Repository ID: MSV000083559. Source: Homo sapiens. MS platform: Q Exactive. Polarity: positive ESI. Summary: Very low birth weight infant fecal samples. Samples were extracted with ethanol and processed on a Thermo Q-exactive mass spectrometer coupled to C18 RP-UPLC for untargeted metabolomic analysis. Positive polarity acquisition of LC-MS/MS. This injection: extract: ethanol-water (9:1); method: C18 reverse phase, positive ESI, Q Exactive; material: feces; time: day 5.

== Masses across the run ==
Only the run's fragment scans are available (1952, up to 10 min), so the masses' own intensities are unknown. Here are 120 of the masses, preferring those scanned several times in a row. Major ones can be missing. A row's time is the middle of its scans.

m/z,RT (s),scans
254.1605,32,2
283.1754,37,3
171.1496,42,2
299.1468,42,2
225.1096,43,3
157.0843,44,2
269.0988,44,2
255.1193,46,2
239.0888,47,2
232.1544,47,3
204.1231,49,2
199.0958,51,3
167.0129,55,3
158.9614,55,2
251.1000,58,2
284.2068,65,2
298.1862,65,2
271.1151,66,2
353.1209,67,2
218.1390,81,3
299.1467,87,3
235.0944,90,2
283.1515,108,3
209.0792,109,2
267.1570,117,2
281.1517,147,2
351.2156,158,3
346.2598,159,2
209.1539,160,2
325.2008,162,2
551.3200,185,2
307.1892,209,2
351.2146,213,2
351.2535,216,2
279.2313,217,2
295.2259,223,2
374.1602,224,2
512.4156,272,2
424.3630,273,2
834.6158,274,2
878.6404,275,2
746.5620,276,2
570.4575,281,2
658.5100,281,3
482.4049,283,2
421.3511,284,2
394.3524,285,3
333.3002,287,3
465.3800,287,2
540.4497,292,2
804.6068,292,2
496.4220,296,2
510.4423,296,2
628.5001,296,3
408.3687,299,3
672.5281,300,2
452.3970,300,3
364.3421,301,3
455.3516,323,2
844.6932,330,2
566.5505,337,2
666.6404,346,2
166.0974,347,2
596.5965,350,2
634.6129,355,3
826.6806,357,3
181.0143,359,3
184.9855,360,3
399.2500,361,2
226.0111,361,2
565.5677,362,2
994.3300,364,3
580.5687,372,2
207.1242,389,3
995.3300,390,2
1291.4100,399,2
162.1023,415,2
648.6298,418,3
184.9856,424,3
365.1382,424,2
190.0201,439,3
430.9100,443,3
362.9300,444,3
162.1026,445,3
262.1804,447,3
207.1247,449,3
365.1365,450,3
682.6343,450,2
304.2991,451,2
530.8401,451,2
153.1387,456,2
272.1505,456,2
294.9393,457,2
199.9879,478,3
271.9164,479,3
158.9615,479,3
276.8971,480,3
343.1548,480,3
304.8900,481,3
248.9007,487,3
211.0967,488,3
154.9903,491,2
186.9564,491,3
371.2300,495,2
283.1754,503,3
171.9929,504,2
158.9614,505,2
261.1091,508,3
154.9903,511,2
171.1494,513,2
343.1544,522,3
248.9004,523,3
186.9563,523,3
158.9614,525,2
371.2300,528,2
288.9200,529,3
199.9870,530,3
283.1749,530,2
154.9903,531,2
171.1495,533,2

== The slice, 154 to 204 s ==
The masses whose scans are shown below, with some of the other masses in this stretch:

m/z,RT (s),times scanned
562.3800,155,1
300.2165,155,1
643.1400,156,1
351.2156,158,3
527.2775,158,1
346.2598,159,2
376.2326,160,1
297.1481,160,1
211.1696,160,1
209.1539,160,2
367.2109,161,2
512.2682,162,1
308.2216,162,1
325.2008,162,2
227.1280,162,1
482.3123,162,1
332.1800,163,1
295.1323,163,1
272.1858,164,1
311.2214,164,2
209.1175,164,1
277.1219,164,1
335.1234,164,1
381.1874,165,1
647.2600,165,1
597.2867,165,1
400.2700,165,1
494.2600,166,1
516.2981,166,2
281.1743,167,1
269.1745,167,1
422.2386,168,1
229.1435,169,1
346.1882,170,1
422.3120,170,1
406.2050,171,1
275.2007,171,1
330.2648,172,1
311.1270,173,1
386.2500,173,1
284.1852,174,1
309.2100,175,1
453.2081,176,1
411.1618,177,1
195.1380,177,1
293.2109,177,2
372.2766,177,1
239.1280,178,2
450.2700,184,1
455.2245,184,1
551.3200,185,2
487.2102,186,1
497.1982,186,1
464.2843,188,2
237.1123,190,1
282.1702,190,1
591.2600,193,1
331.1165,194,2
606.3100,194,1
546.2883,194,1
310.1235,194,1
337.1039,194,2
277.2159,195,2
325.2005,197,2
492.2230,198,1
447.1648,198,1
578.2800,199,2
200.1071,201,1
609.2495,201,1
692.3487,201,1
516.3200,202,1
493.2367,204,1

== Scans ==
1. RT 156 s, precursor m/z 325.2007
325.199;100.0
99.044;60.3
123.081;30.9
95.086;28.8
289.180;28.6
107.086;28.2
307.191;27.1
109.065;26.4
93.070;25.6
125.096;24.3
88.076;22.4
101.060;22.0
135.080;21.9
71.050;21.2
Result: Ion formula C18H29O5+; adduct and structure open. Estimated probability 1.00.
Assigned peaks:
- m/z 71.050 C4H7O+
- m/z 93.070 C7H9+
- m/z 95.086 C7H11+
- m/z 99.044 C5H7O2+
- m/z 101.060 C5H9O2+
- m/z 107.086 C8H11+
- m/z 109.065 C7H9O+
- m/z 123.081 C8H11O+
- m/z 125.096 C8H13O+
- m/z 135.080 C9H11O+
- m/z 289.180 C18H25O3+ (2 H2O lost)
- m/z 307.191 C18H27O4+ (H2O lost)
- m/z 325.199 precursor

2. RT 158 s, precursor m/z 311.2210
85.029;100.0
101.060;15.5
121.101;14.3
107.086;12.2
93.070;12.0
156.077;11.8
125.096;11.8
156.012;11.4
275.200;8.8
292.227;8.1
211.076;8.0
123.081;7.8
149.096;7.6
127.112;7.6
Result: Ion formula C18H31O4+; adduct and structure open. Estimated probability 0.99.
Assigned peaks:
- m/z 85.029 C4H5O2+
- m/z 93.070 C7H9+
- m/z 101.060 C5H9O2+
- m/z 107.086 C8H11+
- m/z 121.101 C9H13+
- m/z 123.081 C8H11O+
- m/z 125.096 C8H13O+
- m/z 127.112 C8H15O+
- m/z 149.096 C10H13O+
- m/z 275.200 C18H27O2+ (2 H2O lost)

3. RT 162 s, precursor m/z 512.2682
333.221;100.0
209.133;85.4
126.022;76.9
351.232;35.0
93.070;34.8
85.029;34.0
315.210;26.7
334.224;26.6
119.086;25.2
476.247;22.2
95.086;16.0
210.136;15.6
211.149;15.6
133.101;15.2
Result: Ion formula C26H42NO7S+; adduct and structure open. Estimated probability 0.99. Likely class: Steroids and steroid derivatives.
Candidates for C26H41NO7S [M+H]+, with the chance of each:
- CC(CCC(=O)NCCS(=O)(=O)O)C1CCC2C3C(O)CC4=CC(=O)CCC4(C)C3CC(O)C12C (in silico): 8%
- CC(CCC(=O)NCCS(=O)(=O)O)C1CC(=O)C2=C3CCC4CC(O)CCC4(C)C3CC(O)C21C (in silico): 3%
- something else: 89%
Assigned peaks:
- m/z 85.029 C4H5O2+
- m/z 93.070 C7H9+
- m/z 95.086 C7H11+
- m/z 119.086 C9H11+
- m/z 126.022 C2H8NO3S+
- m/z 133.101 C10H13+
- m/z 209.133 C16H17+
- m/z 211.149 C16H19+
- m/z 315.210 C24H27+
- m/z 333.221 C24H29O+
- m/z 351.232 C24H31O2+
- m/z 476.247 C26H38NO5S+ (2 H2O lost)

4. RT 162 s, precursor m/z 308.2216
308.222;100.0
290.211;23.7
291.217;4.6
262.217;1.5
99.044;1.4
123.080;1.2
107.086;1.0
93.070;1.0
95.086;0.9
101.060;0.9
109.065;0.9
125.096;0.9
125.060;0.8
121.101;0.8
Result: C18H30NO3+; most likely C18H29NO3 as [M+H]+. No structure assigned. Estimated probability 0.92.
Candidates for C18H29NO3 [M+H]+, with the chance of each:
- 1-hydroxy-12-(5-hydroxy-6-methylpyridin-2-yl)dodecan-6-one, Cc1nc(CCCCCCC(=O)CCCCCO)ccc1O: 6%
- 12-(4-hydroxyanilino)dodecanoic acid, O=C(O)CCCCCCCCCCCNc1ccc(O)cc1: 4%
- O=C(O)CC1(CN2CC3(CCCCC3)CC2=O)CCCCC1: 3%
- something else: 87%
Assigned peaks:
- m/z 93.070 C7H9+
- m/z 99.044 C5H7O2+
- m/z 107.086 C8H11+
- m/z 123.080 C8H11O+
- m/z 262.217 C17H28NO+ (CH2O2 lost)
- m/z 290.211 C18H28NO2+ (H2O lost)
- m/z 308.222 precursor

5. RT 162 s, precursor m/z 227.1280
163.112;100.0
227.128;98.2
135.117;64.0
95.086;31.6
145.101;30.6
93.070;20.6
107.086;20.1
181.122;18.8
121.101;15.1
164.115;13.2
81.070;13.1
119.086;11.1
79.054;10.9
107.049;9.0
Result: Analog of Dodecanedioic acid (O=C(O)CCCCCCCCCCC(=O)O); mass difference -4.0313, -H4. Likely C12H18O4, observed as [M+H]+. The formula is firmer than the structure.
Assigned peaks:
- m/z 79.054 C6H7+
- m/z 81.070 C6H9+
- m/z 93.070 C7H9+
- m/z 95.086 C7H11+
- m/z 107.049 C7H7O+
- m/z 107.086 C8H11+
- m/z 119.086 C9H11+
- m/z 121.101 C9H13+
- m/z 135.117 C10H15+ (C2H4O4 lost)
- m/z 145.101 C11H13+
- m/z 163.112 C11H15O+ (CH2O2 + H2O lost)
- m/z 181.122 C11H17O2+ (CH2O2 lost)
- m/z 227.128 precursor

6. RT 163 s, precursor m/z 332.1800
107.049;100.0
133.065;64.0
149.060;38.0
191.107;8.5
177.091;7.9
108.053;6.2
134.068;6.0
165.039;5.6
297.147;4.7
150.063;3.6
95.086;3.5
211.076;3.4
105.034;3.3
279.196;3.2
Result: Best ion formula, uncertain: C14H26N3O6+. The call may need more than this one scan. Estimated probability 0.51.
Assigned peaks:
- m/z 107.049 C7H7O+
- m/z 133.065 C9H9O+
- m/z 149.060 C9H9O2+
- m/z 165.039 C5H9O6+
- m/z 177.091 C11H13O2+
- m/z 191.107 C12H15O2+

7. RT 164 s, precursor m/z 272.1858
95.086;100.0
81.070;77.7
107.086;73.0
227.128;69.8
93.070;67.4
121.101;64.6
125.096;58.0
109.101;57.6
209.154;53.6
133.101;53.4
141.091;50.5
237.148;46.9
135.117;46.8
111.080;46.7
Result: Ion formula C14H26NO4+; adduct and structure open. Estimated probability 0.99.
Assigned peaks:
- m/z 81.070 C6H9+
- m/z 93.070 C7H9+
- m/z 95.086 C7H11+
- m/z 107.086 C8H11+
- m/z 109.101 C8H13+
- m/z 111.080 C7H11O+
- m/z 121.101 C9H13+
- m/z 125.096 C8H13O+
- m/z 133.101 C10H13+
- m/z 135.117 C10H15+
- m/z 141.091 C8H13O2+
- m/z 209.154 C13H21O2+ (CH5NO2 lost)
- m/z 227.128 C12H19O4+ (C2H7N lost)
- m/z 237.148 C14H21O3+ (H2O + NH3 lost)

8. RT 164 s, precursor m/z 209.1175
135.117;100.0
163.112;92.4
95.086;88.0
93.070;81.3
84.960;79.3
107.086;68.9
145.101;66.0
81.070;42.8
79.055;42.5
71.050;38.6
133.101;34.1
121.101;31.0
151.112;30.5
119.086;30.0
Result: Elutes with scan 5, and together they fit one molecule, C12H18O4, as [M+H]+ there and [M+H-H2O]+ here. So this ion is probably C12H17O3+.
Assigned peaks:
- m/z 71.050 C4H7O+
- m/z 79.055 C6H7+
- m/z 81.070 C6H9+
- m/z 93.070 C7H9+
- m/z 95.086 C7H11+
- m/z 107.086 C8H11+
- m/z 119.086 C9H11+ (C3H6O3 lost)
- m/z 121.101 C9H13+ (C3H4O3 lost)
- m/z 133.101 C10H13+ (C2H4O3 lost)
- m/z 135.117 C10H15+ (C2H2O3 lost)
- m/z 145.101 C11H13+ (CH2O2 + H2O lost)
- m/z 151.112 C10H15O+ (C2H2O2 lost)
- m/z 163.112 C11H15O+ (CH2O2 lost)

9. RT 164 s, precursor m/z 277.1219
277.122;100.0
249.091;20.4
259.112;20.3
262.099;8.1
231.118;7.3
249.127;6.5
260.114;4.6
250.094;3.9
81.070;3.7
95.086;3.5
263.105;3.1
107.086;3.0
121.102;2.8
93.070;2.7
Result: Ion formula C19H17O2+; adduct and structure open. Estimated probability 1.00.
Assigned peaks:
- m/z 81.070 C6H9+
- m/z 93.070 C7H9+
- m/z 95.086 C7H11+
- m/z 107.086 C8H11+
- m/z 231.118 C18H15+ (CH2O2 lost)
- m/z 249.091 C17H13O2+ (C2H4 lost)
- m/z 249.127 C18H17O+ (CO lost)
- m/z 259.112 C19H15O+ (H2O lost)
- m/z 262.099 C18H14O2+•
- m/z 277.122 precursor

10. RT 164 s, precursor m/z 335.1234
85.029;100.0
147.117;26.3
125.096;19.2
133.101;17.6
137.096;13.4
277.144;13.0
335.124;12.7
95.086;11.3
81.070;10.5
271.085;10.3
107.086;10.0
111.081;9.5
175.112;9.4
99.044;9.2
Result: Best ion formula, uncertain: C16H19N2O6+. The call may need more than this one scan. Estimated probability 0.52.
Assigned peaks:
- m/z 81.070 C6H9+
- m/z 85.029 C4H5O2+
- m/z 95.086 C7H11+
- m/z 99.044 C5H7O2+
- m/z 107.086 C8H11+
- m/z 111.081 C7H11O+
- m/z 125.096 C8H13O+
- m/z 133.101 C10H13+
- m/z 137.096 C9H13O+
- m/z 147.117 C11H15+
- m/z 175.112 C12H15O+
- m/z 271.085 C15H13NO4+•
- m/z 335.124 precursor

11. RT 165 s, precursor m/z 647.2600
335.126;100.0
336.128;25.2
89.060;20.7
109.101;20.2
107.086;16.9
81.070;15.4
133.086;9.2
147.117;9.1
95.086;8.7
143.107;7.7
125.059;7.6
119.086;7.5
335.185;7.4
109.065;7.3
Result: Small ions: 147.117 C11H15+, 119.086 C9H11+, 109.101 C8H13+, 107.086 C8H11+, 95.086 C7H11+, 89.060 C4H9O2+, 81.070 C6H9+.

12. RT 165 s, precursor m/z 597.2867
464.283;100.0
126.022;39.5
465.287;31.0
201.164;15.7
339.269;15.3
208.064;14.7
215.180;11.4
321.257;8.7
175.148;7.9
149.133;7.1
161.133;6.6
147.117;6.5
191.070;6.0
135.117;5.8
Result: Taurochenodeoxycholic acid 3-sulfate, CC(CCC(=O)NCCS(=O)(=O)O)C1CCC2C3C(O)CC4CC(OS(=O)(=O)O)CCC4(C)C3CCC12C or a close isomer (C26H45NO9S2, [M+NH4]+). Estimated probability 0.91. Likely class: Steroids and steroid derivatives.
Candidates for C26H45NO9S2 [M+NH4]+, with the chance of each:
- Taurochenodeoxycholic acid 3-sulfate, CC(CCC(=O)NCCS(=O)(=O)O)C1CCC2C3C(O)CC4CC(OS(=O)(=O)O)CCC4(C)C3CCC12C: 38%
- Taurochenodeoxycholic acid 7-sulfate, CC(CCC(=O)NCCS(=O)(=O)O)C1CCC2C3C(OS(=O)(=O)O)CC4CC(O)CCC4(C)C3CCC12C: 12%
- taurodeoxycholic acid 3-sulfate, CC(CCC(=O)NCCS(=O)(=O)O)C1CCC2C3CCC4CC(OS(=O)(=O)O)CCC4(C)C3CC(O)C12C: 9%
- something else: 41%
Assigned peaks:
- m/z 126.022 C2H8NO3S+
- m/z 135.117 C10H15+
- m/z 147.117 C11H15+
- m/z 149.133 C11H17+
- m/z 161.133 C12H17+
- m/z 175.148 C13H19+
- m/z 191.070 C11H11O3+
- m/z 201.164 C15H21+
- m/z 208.064 C7H14NO4S+
- m/z 215.180 C16H23+
- m/z 339.269 C24H35O+

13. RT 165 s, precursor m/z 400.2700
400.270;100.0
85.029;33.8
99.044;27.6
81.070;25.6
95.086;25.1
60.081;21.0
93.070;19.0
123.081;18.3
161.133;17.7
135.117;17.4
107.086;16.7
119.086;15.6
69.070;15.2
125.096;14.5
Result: Level 3: CAR 14:2;O2 | C21H37NO6 | [M+H]+.
Assigned peaks:
- m/z 60.081 C3H10N+
- m/z 69.070 C5H9+
- m/z 81.070 C6H9+
- m/z 85.029 C4H5O2+
- m/z 93.070 C7H9+
- m/z 95.086 C7H11+
- m/z 99.044 C5H7O2+
- m/z 107.086 C8H11+
- m/z 119.086 C9H11+
- m/z 123.081 C8H11O+
- m/z 125.096 C8H13O+
- m/z 135.117 C10H15+
- m/z 161.133 C12H17+
- m/z 400.270 precursor

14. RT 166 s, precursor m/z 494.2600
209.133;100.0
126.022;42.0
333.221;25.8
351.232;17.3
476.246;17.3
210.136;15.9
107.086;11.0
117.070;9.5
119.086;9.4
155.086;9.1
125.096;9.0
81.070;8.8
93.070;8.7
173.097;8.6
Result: Ion formula C26H40NO6S+; adduct and structure open. Estimated probability 0.97.
Candidates, with the chance of each:
- CC(CCC(=O)NCCS(=O)(=O)O)C1CCC2C3C(O)CC4=CC(=O)CCC4(C)C3CC(O)C12C as [M+H-H2O]+ (in silico): 12%
- CC(CCC(=O)NCCS(=O)(=O)O)C1CCC2C3C=CC4=CC(=O)CCC4(C)C3CC(O)C12C as [M+H]+ (in silico): 9%
- something else: 79%
Assigned peaks:
- m/z 81.070 C6H9+
- m/z 93.070 C7H9+
- m/z 107.086 C8H11+
- m/z 117.070 C9H9+
- m/z 119.086 C9H11+
- m/z 125.096 C8H13O+
- m/z 126.022 C2H8NO3S+
- m/z 155.086 C12H11+
- m/z 173.097 C12H13O+
- m/z 209.133 C16H17+
- m/z 333.221 C24H29O+
- m/z 351.232 C24H31O2+
- m/z 476.246 C26H38NO5S+ (H2O lost)

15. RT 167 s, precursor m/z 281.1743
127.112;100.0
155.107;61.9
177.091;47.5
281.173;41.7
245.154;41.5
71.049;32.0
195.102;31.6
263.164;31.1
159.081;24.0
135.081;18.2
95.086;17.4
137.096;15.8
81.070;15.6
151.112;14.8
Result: Ion formula C16H25O4+; adduct and structure open. Estimated probability 0.99.
Assigned peaks:
- m/z 71.049 C4H7O+
- m/z 81.070 C6H9+
- m/z 95.086 C7H11+
- m/z 127.112 C8H15O+
- m/z 135.081 C9H11O+
- m/z 137.096 C9H13O+
- m/z 151.112 C10H15O+
- m/z 155.107 C9H15O2+
- m/z 177.091 C11H13O2+
- m/z 195.102 C11H15O3+ (C5H10O lost)
- m/z 245.154 C16H21O2+ (2 H2O lost)
- m/z 263.164 C16H23O3+ (H2O lost)
- m/z 281.173 precursor

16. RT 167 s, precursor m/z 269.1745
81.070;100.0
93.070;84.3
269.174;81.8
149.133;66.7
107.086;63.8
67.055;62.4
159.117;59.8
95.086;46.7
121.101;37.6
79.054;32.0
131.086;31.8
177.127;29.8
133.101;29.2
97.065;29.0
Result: Ion formula C15H25O4+; adduct and structure open. Estimated probability 1.00.
Assigned peaks:
- m/z 67.055 C5H7+
- m/z 79.054 C6H7+
- m/z 81.070 C6H9+
- m/z 93.070 C7H9+
- m/z 95.086 C7H11+
- m/z 97.065 C6H9O+
- m/z 107.086 C8H11+
- m/z 121.101 C9H13+
- m/z 131.086 C10H11+
- m/z 133.101 C10H13+
- m/z 149.133 C11H17+
- m/z 159.117 C12H15+
- m/z 177.127 C12H17O+ (C3H8O3 lost)
- m/z 269.174 precursor

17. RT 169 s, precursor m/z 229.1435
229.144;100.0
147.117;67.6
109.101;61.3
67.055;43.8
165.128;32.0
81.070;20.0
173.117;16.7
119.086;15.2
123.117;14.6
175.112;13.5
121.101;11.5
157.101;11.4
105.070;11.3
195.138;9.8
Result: [M+H]+ of C12H20O4. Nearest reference: FA 12:2;O2; the fit is partial.
Assigned peaks:
- m/z 67.055 C5H7+
- m/z 81.070 C6H9+
- m/z 105.070 C8H9+
- m/z 109.101 C8H13+
- m/z 119.086 C9H11+
- m/z 121.101 C9H13+
- m/z 123.117 C9H15+
- m/z 147.117 C11H15+
- m/z 157.101 C12H13+
- m/z 165.128 C11H17O+ (CH2O2 + H2O lost)
- m/z 175.112 C12H15O+ (3 H2O lost)
- m/z 229.144 precursor

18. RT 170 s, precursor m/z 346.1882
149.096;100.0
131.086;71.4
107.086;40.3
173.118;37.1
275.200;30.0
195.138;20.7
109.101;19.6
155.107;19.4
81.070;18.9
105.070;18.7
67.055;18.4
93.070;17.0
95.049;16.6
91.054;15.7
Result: C16H28NO7+; most likely C16H24O7 as [M+NH4]+. No structure assigned. Estimated probability 0.98.
Assigned peaks:
- m/z 67.055 C5H7+
- m/z 81.070 C6H9+
- m/z 91.054 C7H7+
- m/z 93.070 C7H9+
- m/z 95.049 C6H7O+
- m/z 105.070 C8H9+
- m/z 107.086 C8H11+
- m/z 109.101 C8H13+
- m/z 131.086 C10H11+
- m/z 149.096 C10H13O+
- m/z 155.107 C9H15O2+
- m/z 173.118 C9H17O3+
- m/z 195.138 C12H19O2+

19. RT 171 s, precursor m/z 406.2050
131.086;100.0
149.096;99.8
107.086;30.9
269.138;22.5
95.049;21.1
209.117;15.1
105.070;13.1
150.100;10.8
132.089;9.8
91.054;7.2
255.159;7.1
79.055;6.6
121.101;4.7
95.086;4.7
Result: C18H32NO9+; most likely C18H28O9 as [M+NH4]+. No structure assigned. Estimated probability 0.99.
Assigned peaks:
- m/z 79.055 C6H7+
- m/z 91.054 C7H7+
- m/z 95.049 C6H7O+
- m/z 95.086 C7H11+
- m/z 105.070 C8H9+
- m/z 107.086 C8H11+
- m/z 121.101 C9H13+
- m/z 131.086 C10H11+
- m/z 149.096 C10H13O+
- m/z 209.117 C12H17O3+
- m/z 255.159 C14H23O4+
- m/z 269.138 C14H21O5+

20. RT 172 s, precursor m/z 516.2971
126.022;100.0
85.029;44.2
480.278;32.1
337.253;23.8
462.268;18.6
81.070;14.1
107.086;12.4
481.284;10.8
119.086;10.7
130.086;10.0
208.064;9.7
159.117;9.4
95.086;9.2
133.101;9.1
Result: C26H46NO7S+; most likely C26H45NO7S as [M+H]+. No structure assigned. Estimated probability 0.88. Likely class: Steroids and steroid derivatives.
Candidates for C26H45NO7S [M+H]+, with the chance of each:
- taurohyocholic acid, CC(CCC(=O)NCCS(=O)(=O)O)C1CCC2C3C(O)C(O)C4CC(O)CCC4(C)C3CCC12C: 7%
- CC(CCC(=O)NCCS(=O)(=O)O)C1CCC2C3(O)CCC4CC(O)CCC4(C)C3CC(O)C12C: 5%
- something else: 88%
Assigned peaks:
- m/z 81.070 C6H9+
- m/z 85.029 C4H5O2+
- m/z 95.086 C7H11+
- m/z 107.086 C8H11+
- m/z 119.086 C9H11+
- m/z 126.022 C2H8NO3S+
- m/z 130.086 C6H12NO2+
- m/z 133.101 C10H13+
- m/z 159.117 C12H15+
- m/z 208.064 C7H14NO4S+
- m/z 337.253 C24H33O+
- m/z 462.268 C26H40NO4S+ (3 H2O lost)
- m/z 480.278 C26H42NO5S+ (2 H2O lost)

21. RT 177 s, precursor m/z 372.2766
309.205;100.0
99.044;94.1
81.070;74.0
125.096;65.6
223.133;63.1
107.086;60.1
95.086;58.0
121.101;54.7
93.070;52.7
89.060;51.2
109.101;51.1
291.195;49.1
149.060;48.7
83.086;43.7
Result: C20H38NO5+; most likely C20H34O5 as [M+NH4]+. No structure assigned. A better scan would help confirm this. Estimated probability 0.83.
Assigned peaks:
- m/z 81.070 C6H9+
- m/z 83.086 C6H11+
- m/z 93.070 C7H9+
- m/z 95.086 C7H11+
- m/z 99.044 C5H7O2+
- m/z 107.086 C8H11+
- m/z 109.101 C8H13+
- m/z 121.101 C9H13+
- m/z 125.096 C8H13O+
- m/z 149.060 C9H9O2+
- m/z 291.195 C18H27O3+
- m/z 309.205 C18H29O4+

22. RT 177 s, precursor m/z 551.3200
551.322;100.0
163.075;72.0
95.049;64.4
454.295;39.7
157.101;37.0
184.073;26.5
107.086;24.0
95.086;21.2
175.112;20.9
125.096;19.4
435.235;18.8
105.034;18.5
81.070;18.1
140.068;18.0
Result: Small ions: 157.101 C12H13+, 107.086 C8H11+, 95.086 C7H11+, 81.070 C6H9+.

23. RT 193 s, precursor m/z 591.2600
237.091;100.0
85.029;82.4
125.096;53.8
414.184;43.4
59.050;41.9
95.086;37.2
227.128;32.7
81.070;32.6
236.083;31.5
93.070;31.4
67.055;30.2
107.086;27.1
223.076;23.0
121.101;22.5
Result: Small ions: 121.101 C9H13+, 107.086 C8H11+, 95.086 C7H11+, 93.070 C7H9+, 85.029 C4H5O2+, 81.070 C6H9+, 67.055 C5H7+, 59.050 C3H7O+.

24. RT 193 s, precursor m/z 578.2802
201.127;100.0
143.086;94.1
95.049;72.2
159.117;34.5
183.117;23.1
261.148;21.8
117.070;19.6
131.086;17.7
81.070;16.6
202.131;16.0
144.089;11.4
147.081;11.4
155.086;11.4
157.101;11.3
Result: C26H44NO13+; most likely C26H40O13 as [M+NH4]+. No structure assigned. Estimated probability 0.88.
Assigned peaks:
- m/z 81.070 C6H9+
- m/z 95.049 C6H7O+
- m/z 117.070 C9H9+
- m/z 131.086 C10H11+
- m/z 143.086 C11H11+
- m/z 147.081 C10H11O+
- m/z 155.086 C12H11+
- m/z 157.101 C12H13+
- m/z 159.117 C12H15+
- m/z 183.117 C14H15+
- m/z 201.127 C14H17O+
- m/z 261.148 C16H21O3+

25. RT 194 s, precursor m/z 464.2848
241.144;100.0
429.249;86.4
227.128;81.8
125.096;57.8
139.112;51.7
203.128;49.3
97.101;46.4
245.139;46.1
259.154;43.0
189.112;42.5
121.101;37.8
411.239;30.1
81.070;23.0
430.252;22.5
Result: Best ion formula, uncertain: C22H42NO9+.
Assigned peaks:
- m/z 81.070 C6H9+
- m/z 97.101 C7H13+
- m/z 121.101 C9H13+
- m/z 125.096 C8H13O+
- m/z 139.112 C9H15O+
- m/z 189.112 C9H17O4+
- m/z 203.128 C10H19O4+
- m/z 227.128 C12H19O4+
- m/z 241.144 C13H21O4+
- m/z 245.139 C12H21O5+
- m/z 259.154 C13H23O5+
- m/z 411.239 C22H35O7+ (2 H2O + NH3 lost)
- m/z 429.249 C22H37O8+ (H2O + NH3 lost)

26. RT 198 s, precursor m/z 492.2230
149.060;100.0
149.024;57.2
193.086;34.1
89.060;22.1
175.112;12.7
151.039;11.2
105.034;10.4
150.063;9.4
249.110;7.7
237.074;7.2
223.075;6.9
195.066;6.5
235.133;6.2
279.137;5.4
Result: C25H34NO9+; most likely C25H30O9 as [M+NH4]+. No structure assigned. Estimated probability 0.81.
Assigned peaks:
- m/z 89.060 C4H9O2+
- m/z 105.034 C7H5O+
- m/z 149.024 C8H5O3+
- m/z 149.060 C9H9O2+
- m/z 151.039 C8H7O3+
- m/z 175.112 C12H15O+
- m/z 193.086 C11H13O3+
- m/z 195.066 C10H11O4+
- m/z 223.075 C15H11O2+
- m/z 235.133 C14H19O3+
- m/z 237.074 C12H13O5+
- m/z 279.137 C19H19O2+

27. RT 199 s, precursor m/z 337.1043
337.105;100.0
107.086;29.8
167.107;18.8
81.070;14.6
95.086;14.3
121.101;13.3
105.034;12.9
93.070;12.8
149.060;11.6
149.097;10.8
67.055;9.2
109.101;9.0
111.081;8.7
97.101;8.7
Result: Best ion formula, uncertain: C18H18NaO5+. Estimated probability 0.59.
Assigned peaks:
- m/z 67.055 C5H7+
- m/z 81.070 C6H9+
- m/z 93.070 C7H9+
- m/z 95.086 C7H11+
- m/z 97.101 C7H13+
- m/z 105.034 C7H5O+
- m/z 107.086 C8H11+
- m/z 109.101 C8H13+
- m/z 111.081 C7H11O+
- m/z 121.101 C9H13+
- m/z 149.060 C9H9O2+
- m/z 149.097 C10H13O+
- m/z 167.107 C10H15O2+
- m/z 337.105 precursor

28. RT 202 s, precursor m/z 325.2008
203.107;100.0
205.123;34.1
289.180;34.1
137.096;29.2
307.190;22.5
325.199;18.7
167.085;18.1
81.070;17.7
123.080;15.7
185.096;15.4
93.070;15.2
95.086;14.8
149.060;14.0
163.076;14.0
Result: Best ion formula, uncertain: C18H29O5+. A better scan would help confirm this. Estimated probability 0.89.
Assigned peaks:
- m/z 81.070 C6H9+
- m/z 93.070 C7H9+
- m/z 95.086 C7H11+
- m/z 123.080 C8H11O+
- m/z 137.096 C9H13O+
- m/z 149.060 C9H9O2+
- m/z 163.076 C10H11O2+
- m/z 167.085 C13H11+
- m/z 205.123 C13H17O2+
- m/z 289.180 C18H25O3+ (2 H2O lost)
- m/z 307.190 C18H27O4+ (H2O lost)
- m/z 325.199 precursor

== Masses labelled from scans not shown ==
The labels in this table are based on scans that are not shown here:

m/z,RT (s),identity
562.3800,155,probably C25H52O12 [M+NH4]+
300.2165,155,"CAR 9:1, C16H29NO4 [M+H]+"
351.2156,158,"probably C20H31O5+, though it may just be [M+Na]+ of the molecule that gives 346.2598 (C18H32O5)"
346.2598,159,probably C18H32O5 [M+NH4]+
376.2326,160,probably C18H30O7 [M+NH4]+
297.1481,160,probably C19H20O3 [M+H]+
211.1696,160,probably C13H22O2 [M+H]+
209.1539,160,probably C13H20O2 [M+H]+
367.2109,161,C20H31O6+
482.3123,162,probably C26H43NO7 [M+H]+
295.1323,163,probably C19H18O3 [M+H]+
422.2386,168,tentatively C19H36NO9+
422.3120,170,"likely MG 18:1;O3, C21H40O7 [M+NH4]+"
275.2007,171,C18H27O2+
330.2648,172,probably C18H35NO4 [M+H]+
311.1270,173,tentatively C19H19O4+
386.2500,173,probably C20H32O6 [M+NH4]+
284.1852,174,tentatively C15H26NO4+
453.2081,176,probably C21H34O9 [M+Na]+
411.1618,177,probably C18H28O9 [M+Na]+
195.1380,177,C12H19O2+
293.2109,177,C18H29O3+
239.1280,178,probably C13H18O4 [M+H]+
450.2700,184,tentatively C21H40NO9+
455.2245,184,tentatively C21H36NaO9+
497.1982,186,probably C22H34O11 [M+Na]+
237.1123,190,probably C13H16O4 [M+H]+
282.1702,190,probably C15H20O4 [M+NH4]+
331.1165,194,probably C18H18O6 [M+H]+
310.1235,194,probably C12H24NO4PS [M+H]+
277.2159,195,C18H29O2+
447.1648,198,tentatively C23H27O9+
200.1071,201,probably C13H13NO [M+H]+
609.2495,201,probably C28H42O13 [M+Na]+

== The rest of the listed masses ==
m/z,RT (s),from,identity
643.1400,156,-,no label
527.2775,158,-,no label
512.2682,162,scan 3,C26H42NO7S+
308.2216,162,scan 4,probably C18H29NO3 [M+H]+
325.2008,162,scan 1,C18H29O5+
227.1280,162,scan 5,probably C12H18O4 [M+H]+
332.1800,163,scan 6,tentatively C14H26N3O6+
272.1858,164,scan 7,C14H26NO4+
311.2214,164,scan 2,C18H31O4+
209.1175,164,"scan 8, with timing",probably [M+H-H2O]+ of the molecule that gives 227.1280 (C12H18O4)
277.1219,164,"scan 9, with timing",probably [M+H-H2O]+ of the molecule that gives 295.1323 (C19H18O3)
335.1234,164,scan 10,tentatively C16H19N2O6+
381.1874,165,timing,probably [M+Na]+ of the molecule that gives 376.2326 (C18H30O7)
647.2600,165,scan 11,no label
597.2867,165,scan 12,"Taurochenodeoxycholic acid 3-sulfate or an isomer, C26H45NO9S2 [M+NH4]+"
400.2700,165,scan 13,"CAR 14:2;O2, C21H37NO6 [M+H]+"
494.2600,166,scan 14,C26H40NO6S+
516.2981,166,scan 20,probably C26H45NO7S [M+H]+
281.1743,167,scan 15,C16H25O4+
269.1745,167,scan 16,C15H25O4+
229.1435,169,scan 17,"tentatively FA 12:2;O2 or an isomer, C12H20O4 [M+H]+"
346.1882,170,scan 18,probably C16H24O7 [M+NH4]+
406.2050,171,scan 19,probably C18H28O9 [M+NH4]+
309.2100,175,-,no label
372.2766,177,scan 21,probably C20H34O5 [M+NH4]+
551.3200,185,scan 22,no label
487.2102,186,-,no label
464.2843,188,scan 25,tentatively C22H42NO9+
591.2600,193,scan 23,no label
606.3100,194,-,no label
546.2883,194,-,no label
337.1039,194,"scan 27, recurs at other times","tentatively C18H18NaO5+ (perhaps background, or a peak's tail)"
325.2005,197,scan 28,tentatively C18H29O5+
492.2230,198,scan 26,probably C25H30O9 [M+NH4]+
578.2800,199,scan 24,probably C26H40O13 [M+NH4]+
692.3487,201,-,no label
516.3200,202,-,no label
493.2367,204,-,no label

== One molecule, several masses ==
- At 160 s, 2 masses probably come from one molecule, C18H30O7: 376.2326 [M+NH4]+ and 381.1874 [M+Na]+.
- At 162 s, 2 masses probably come from one molecule, C12H18O4: 227.1280 [M+H]+ and 209.1175 [M+H-H2O]+.
- At 163 s, 2 masses probably come from one molecule, C19H18O3: 295.1323 [M+H]+ and 277.1219 [M+H-H2O]+.